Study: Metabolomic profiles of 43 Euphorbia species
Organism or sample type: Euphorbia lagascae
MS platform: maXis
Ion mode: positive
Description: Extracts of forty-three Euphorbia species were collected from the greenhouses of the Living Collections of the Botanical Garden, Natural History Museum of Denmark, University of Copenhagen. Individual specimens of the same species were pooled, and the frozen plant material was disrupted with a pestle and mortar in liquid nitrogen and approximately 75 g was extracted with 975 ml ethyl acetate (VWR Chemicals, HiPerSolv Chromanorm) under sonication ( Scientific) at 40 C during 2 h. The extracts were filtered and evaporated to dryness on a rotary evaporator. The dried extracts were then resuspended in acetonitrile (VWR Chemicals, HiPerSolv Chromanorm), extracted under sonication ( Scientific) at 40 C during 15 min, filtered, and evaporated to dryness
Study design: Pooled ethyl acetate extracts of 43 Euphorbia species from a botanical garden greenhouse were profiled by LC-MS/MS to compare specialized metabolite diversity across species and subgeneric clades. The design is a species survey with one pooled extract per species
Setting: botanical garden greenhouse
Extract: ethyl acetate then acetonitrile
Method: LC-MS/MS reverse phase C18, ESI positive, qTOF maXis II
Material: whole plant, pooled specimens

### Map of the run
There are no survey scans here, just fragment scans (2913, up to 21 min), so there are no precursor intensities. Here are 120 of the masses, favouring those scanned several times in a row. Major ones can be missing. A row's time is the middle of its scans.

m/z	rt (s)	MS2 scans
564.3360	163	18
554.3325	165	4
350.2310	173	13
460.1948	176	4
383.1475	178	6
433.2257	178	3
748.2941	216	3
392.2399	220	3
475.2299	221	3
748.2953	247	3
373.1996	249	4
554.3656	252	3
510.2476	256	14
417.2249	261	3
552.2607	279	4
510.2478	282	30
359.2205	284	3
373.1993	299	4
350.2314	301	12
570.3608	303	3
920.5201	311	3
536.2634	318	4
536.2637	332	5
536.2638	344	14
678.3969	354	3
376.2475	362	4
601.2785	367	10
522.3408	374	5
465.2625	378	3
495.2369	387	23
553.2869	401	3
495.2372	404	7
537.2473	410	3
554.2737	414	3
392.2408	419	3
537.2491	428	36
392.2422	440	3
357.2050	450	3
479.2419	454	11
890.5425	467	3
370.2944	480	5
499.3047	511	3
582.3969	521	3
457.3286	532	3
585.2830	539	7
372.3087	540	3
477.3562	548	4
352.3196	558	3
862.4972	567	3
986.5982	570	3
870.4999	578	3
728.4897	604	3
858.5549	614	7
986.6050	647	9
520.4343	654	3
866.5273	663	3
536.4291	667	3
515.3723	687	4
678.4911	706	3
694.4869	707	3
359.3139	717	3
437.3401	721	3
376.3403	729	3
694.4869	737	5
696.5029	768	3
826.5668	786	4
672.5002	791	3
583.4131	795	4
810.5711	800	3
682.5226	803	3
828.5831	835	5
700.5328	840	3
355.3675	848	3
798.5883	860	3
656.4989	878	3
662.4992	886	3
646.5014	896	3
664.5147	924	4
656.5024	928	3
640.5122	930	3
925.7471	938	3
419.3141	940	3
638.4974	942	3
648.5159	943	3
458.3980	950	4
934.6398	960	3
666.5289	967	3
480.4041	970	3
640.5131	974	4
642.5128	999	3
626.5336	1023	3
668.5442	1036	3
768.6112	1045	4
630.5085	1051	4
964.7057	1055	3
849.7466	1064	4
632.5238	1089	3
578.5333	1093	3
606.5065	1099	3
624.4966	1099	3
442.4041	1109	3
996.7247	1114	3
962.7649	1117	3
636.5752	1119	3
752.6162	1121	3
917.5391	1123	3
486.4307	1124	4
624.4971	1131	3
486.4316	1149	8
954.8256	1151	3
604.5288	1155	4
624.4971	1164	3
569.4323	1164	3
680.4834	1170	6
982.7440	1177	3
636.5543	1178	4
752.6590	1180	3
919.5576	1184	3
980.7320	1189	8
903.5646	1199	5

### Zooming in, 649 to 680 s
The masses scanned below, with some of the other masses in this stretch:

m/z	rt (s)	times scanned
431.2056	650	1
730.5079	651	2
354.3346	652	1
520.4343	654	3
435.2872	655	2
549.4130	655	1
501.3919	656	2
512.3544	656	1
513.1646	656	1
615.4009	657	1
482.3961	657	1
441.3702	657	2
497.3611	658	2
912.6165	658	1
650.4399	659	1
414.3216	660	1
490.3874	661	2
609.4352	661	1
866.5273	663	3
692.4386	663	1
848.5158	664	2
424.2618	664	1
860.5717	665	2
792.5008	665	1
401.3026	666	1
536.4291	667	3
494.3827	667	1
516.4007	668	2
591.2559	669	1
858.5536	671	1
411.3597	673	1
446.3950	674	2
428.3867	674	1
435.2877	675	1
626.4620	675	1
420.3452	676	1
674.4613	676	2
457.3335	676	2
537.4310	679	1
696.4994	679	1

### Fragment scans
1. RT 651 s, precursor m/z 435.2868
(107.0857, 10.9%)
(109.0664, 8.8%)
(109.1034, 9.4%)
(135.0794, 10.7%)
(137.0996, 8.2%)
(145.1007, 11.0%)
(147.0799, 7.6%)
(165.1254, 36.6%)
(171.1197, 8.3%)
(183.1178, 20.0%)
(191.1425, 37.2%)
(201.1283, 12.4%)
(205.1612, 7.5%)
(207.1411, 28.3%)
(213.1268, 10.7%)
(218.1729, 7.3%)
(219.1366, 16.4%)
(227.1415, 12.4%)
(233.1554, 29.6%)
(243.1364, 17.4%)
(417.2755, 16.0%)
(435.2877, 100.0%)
Tentative composition C29H39O3+.

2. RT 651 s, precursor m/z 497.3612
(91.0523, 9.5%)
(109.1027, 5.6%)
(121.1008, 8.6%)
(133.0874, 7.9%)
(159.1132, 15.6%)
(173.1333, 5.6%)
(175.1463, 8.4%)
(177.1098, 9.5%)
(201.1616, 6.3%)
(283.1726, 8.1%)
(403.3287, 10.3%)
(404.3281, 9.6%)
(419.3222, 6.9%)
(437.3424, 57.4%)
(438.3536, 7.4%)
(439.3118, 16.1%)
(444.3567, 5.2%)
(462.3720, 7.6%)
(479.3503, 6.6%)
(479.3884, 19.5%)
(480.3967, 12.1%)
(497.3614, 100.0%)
Tentative composition C32H49O4+.

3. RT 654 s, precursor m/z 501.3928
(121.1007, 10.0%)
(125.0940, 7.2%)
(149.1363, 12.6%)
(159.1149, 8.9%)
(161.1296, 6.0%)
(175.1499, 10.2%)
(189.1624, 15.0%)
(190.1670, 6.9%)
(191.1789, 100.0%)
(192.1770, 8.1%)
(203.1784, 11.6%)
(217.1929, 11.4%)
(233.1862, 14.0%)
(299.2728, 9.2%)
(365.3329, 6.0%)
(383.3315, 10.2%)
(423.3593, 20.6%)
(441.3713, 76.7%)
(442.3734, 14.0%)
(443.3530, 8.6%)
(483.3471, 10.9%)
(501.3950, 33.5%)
Ion formula C32H53O4+; adduct and structure open. Likely class: Prenol lipids.
Peaks: 501.3950: C32H53O4+ precursor | 441.3713: C30H49O2+ loss of C2H4O2 | 423.3593: C30H47O+ loss of C2H6O3 | 217.1929: C16H25+ | 203.1784: C15H23+ | 191.1789: C14H23+ | 189.1624: C14H21+ | 159.1149: C12H15+

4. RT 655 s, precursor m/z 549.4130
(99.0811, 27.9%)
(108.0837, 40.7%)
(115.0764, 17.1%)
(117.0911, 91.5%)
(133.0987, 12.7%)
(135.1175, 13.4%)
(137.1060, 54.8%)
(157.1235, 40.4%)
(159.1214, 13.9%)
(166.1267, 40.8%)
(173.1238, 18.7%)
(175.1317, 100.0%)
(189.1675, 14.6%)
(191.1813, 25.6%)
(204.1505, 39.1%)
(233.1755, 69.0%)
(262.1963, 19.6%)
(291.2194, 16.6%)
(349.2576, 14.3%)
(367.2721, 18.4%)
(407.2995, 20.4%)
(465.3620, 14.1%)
By mass alone: 137.1060 C8H13N2+. No formula scored well. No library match.

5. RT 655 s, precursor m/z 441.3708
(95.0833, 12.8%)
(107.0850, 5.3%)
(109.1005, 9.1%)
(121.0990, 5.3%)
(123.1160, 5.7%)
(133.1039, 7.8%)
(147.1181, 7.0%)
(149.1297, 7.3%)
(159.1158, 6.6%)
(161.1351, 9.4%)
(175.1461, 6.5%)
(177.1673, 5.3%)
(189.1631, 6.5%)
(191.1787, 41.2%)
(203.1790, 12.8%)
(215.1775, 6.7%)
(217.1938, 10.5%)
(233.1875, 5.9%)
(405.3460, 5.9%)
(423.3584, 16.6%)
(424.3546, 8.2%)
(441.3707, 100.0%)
Ion formula C30H49O2+; adduct and structure open. Likely class: Prenol lipids.
Peaks: 441.3707: C30H49O2+ precursor | 423.3584: C30H47O+ loss of H2O | 233.1875: C16H25O+ | 217.1938: C16H25+ | 215.1775: C16H23+ | 191.1787: C14H23+ | 189.1631: C14H21+ | 175.1461: C13H19+ | 159.1158: C12H15+ | 123.1160: C9H15+ | 109.1005: C8H13+ | 107.0850: C8H11+

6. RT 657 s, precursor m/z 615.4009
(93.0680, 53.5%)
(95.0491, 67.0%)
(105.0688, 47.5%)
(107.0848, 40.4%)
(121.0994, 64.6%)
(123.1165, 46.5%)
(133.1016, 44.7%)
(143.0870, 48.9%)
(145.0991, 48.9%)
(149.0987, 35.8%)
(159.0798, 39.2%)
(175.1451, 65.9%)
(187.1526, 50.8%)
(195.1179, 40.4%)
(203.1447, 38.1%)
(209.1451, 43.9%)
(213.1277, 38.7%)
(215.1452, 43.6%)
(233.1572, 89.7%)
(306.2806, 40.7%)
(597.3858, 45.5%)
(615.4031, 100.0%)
Precursor loses H2O to 597.3858. By mass alone: 123.1165 C9H15+, 107.0848 C8H11+, 105.0688 C8H9+, 95.0491 C6H7O+. No formula scored well. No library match.

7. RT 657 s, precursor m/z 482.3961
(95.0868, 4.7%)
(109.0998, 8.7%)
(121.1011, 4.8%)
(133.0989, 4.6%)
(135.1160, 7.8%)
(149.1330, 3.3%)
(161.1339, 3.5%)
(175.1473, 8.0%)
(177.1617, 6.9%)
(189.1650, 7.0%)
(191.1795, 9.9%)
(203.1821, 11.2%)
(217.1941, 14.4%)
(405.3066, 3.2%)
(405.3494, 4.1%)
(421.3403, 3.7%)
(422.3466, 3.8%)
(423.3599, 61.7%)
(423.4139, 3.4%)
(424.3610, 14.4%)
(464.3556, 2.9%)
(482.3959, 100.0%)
Tentative composition C32H52NO2+. This ion alone may not settle the call.
Peaks: 482.3959: C32H52NO2+ precursor | 423.3599: C30H47O+ loss of C2H5NO | 405.3494: C30H45+ loss of C2H7NO2 | 217.1941: C16H25+ | 177.1617: C13H21+ | 175.1473: C13H19+ | 109.0998: C8H13+

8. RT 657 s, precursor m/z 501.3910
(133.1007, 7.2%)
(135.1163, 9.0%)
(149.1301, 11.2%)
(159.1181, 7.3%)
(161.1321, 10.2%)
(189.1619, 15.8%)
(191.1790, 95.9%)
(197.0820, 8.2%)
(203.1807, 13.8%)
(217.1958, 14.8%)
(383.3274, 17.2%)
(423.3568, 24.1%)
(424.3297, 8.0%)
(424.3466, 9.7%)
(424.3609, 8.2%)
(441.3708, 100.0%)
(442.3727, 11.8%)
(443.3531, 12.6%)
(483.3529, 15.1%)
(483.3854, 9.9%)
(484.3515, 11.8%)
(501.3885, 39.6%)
Ion formula C32H53O4+; adduct and structure open. Likely class: Prenol lipids.
Peaks: 501.3885: C32H53O4+ precursor | 441.3708: C30H49O2+ loss of C2H4O2 | 423.3568: C30H47O+ loss of C2H6O3 | 383.3274: C27H43O+ loss of C5H10O3 | 191.1790: C14H23+ | 189.1619: C14H21+

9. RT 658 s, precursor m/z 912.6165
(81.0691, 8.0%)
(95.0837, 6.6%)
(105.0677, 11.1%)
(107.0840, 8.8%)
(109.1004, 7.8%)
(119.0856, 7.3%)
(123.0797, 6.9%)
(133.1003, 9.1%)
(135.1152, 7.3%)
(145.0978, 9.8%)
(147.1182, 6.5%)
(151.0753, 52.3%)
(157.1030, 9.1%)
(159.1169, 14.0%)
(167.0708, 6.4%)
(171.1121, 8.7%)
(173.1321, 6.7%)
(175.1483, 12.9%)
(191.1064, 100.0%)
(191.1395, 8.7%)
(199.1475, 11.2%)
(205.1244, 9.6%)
By mass alone: 173.1321 C13H17+, 123.0797 C8H11O+, 109.1004 C8H13+, 107.0840 C8H11+, 81.0691 C6H9+. No formula scored well. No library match.

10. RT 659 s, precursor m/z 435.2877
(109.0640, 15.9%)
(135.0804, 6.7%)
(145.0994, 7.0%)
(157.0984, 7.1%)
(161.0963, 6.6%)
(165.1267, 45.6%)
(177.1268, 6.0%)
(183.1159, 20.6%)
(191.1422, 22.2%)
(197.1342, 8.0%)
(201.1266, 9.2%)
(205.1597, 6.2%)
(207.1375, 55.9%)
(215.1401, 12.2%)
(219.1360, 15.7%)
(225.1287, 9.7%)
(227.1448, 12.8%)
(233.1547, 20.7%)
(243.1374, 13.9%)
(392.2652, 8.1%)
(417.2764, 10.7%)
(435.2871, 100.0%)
Tentative composition C29H39O3+.
Peaks: 435.2871: C29H39O3+ precursor | 417.2764: C29H37O2+ loss of H2O | 243.1374: C16H19O2+ loss of C13H20O | 219.1360: C14H19O2+ | 207.1375: C13H19O2+ | 201.1266: C14H17O+ | 191.1422: C13H19O+ | 183.1159: C14H15+ | 177.1268: C12H17O+ | 165.1267: C11H17O+ | 145.0994: C11H13+ | 109.0640: C7H9O+

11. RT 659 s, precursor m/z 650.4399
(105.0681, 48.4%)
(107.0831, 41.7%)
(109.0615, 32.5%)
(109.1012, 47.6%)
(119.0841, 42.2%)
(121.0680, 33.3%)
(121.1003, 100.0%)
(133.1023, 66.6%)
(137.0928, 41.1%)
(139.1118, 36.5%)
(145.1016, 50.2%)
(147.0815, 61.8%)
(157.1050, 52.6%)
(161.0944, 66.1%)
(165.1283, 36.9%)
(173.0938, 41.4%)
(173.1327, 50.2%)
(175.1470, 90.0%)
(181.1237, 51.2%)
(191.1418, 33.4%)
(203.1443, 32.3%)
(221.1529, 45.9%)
Tentative composition C40H60NO6+.

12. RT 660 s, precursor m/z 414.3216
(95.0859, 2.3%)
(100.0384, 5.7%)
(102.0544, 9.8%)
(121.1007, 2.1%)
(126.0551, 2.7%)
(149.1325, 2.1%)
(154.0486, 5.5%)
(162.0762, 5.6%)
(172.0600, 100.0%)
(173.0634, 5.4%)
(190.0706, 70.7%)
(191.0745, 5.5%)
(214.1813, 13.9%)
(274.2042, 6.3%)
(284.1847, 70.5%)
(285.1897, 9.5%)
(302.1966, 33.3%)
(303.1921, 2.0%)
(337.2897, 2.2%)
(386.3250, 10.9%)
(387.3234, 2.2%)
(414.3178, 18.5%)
Precursor loses CO to 386.3250. By mass alone: 102.0544 C4H8NO2+, 100.0384 C4H6NO2+. No formula scored well. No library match.

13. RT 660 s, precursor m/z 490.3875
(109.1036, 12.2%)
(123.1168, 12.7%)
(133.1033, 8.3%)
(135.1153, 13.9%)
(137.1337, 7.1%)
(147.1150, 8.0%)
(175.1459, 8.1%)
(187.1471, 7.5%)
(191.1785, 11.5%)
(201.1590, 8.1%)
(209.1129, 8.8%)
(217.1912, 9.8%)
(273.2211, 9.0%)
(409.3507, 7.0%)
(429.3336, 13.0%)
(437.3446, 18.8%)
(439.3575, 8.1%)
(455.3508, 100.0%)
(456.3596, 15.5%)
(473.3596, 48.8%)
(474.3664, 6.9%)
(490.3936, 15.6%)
C30H52NO4+; most likely C30H48O4 as [M+NH4]+. No structure assigned.
Peaks: 473.3596: C30H49O4+ loss of NH3 | 455.3508: C30H47O3+ loss of H2O + NH3 | 437.3446: C26H47NO4+• | 429.3336: C28H45O3+ loss of C2H7NO | 191.1785: C14H23+ | 187.1471: C14H19+ | 175.1459: C13H19+ | 123.1168: C9H15+

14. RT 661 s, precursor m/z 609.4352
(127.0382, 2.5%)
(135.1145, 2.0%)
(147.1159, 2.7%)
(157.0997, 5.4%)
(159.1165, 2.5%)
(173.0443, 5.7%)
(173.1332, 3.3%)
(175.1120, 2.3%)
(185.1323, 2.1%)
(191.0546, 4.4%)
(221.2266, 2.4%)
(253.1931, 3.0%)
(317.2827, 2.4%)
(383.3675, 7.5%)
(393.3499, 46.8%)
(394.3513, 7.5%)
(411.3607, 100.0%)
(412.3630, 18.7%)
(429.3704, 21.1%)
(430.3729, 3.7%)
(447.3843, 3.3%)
C35H61O8+; most likely C35H60O8 as [M+H]+. No structure assigned. Likely class: Steroids and steroid derivatives.
Peaks: 429.3704: C29H49O2+ loss of C6H12O6 | 411.3607: C29H47O+ loss of C6H14O7 | 191.0546: C7H11O6+ | 157.0997: C12H13+

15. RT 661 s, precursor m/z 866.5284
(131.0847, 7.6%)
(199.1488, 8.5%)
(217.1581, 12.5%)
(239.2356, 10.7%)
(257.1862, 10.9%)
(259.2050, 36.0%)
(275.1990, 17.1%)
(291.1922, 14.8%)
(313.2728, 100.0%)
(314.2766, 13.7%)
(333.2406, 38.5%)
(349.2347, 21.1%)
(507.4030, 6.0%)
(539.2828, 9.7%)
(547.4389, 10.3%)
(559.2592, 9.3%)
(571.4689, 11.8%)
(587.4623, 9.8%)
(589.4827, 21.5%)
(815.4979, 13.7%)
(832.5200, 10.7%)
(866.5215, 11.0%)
By mass alone: 131.0847 C10H11+. No formula scored well. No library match.

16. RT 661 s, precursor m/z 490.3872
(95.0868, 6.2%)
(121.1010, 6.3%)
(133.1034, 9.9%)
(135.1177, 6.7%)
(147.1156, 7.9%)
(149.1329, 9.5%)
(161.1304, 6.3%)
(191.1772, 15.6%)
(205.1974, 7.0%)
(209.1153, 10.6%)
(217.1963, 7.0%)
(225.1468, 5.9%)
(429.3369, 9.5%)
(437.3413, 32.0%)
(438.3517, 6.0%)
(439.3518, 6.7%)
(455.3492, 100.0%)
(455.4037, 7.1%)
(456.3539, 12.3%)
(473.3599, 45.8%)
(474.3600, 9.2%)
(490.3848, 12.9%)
C30H52NO4+; most likely C30H48O4 as [M+NH4]+. No structure assigned.
Peaks: 490.3848: C30H52NO4+ precursor | 473.3599: C30H49O4+ loss of NH3 | 455.3492: C30H47O3+ loss of H2O + NH3 | 225.1468: C13H21O3+ | 209.1153: C12H17O3+ | 191.1772: C14H23+

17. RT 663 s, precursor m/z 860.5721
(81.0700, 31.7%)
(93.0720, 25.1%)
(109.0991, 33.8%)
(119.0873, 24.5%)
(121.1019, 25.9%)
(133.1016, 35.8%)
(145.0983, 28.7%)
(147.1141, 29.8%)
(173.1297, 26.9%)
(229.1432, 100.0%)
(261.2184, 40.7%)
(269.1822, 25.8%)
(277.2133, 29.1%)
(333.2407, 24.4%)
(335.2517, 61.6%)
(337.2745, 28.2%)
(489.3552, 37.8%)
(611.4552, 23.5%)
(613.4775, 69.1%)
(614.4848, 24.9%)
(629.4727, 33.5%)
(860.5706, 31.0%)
By mass alone: 81.0700 C6H9+. No formula scored well. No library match.

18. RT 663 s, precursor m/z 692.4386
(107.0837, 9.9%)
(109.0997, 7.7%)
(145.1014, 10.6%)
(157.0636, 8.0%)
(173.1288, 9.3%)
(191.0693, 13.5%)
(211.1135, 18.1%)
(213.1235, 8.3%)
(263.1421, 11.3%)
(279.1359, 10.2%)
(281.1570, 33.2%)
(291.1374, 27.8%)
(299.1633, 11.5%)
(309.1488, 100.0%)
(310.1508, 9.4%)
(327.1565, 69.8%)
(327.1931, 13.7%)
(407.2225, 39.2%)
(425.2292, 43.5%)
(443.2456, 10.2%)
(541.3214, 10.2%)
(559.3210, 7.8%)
Ion formula C38H62NO10+; adduct and structure open.
Peaks: 559.3210: C32H47O8+ loss of C6H15NO2 | 541.3214: C28H47NO9+• | 443.2456: C22H37NO8+• | 407.2225: C19H35O9+ | 327.1931: C21H27O3+ | 327.1565: C20H23O4+ | 309.1488: C23H19N+• | 299.1633: C19H23O3+ | 281.1570: C12H25O7+ | 279.1359: C19H19O2+ | 263.1421: C19H19O+ | 191.0693: C11H11O3+ | 157.0636: C11H9O+ | 109.0997: C8H13+ | 107.0837: C8H11+

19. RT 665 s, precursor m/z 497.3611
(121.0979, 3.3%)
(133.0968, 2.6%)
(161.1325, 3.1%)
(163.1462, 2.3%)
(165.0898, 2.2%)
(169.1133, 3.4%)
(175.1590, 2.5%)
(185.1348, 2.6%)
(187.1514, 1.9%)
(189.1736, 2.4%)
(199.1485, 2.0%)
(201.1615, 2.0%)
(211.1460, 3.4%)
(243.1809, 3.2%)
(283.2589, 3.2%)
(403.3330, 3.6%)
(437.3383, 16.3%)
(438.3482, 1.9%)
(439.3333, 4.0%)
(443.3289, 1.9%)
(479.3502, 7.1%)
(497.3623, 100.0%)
Precursor loses H2O to 479.3502, 3 H2O to 443.3289, C2H4O2 to 437.3383. By mass alone: 163.1462 C12H19+. No formula scored well. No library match.

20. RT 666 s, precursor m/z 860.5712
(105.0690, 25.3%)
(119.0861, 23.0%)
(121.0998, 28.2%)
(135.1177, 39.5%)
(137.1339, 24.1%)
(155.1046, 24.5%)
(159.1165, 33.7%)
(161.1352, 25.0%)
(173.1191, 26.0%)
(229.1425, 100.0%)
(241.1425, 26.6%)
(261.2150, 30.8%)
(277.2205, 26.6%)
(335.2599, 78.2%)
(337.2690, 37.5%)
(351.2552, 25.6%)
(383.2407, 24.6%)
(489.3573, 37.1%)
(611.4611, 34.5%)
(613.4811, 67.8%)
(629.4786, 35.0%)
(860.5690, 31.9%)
By mass alone: 105.0690 C8H9+. No formula scored well. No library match.

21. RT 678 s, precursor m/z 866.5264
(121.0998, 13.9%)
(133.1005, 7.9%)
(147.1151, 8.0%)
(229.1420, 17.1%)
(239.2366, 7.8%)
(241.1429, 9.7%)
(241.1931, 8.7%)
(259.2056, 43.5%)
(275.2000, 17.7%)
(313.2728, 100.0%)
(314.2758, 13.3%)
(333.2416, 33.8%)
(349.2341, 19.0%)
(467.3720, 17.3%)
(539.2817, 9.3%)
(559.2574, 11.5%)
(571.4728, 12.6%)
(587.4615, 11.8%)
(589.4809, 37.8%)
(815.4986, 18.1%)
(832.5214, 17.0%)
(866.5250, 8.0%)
No formula scored well. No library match.

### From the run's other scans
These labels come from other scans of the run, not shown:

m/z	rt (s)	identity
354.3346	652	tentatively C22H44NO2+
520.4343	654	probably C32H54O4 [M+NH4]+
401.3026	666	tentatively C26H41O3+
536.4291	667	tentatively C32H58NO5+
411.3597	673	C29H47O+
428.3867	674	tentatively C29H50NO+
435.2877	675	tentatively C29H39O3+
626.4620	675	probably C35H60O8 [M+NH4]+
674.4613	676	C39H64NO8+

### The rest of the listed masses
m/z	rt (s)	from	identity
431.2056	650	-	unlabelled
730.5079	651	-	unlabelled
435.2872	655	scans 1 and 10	tentatively C29H39O3+
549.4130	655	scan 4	unlabelled
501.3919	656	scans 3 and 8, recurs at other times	C32H53O4+ (perhaps background, or a peak's tail)
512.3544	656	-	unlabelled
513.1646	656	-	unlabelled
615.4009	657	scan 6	unlabelled
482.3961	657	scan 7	tentatively C32H52NO2+
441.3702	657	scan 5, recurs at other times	C30H49O2+ (perhaps background, or a peak's tail)
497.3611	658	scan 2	tentatively C32H49O4+
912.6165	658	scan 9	unlabelled
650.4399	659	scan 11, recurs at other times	tentatively C40H60NO6+ (perhaps background, or a peak's tail)
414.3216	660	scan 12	unlabelled
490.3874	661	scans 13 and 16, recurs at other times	probably C30H48O4 [M+NH4]+ (perhaps background, or a peak's tail)
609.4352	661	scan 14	probably C35H60O8 [M+H]+
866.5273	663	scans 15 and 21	unlabelled
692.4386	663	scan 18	C38H62NO10+
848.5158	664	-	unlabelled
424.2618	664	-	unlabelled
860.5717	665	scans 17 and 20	unlabelled
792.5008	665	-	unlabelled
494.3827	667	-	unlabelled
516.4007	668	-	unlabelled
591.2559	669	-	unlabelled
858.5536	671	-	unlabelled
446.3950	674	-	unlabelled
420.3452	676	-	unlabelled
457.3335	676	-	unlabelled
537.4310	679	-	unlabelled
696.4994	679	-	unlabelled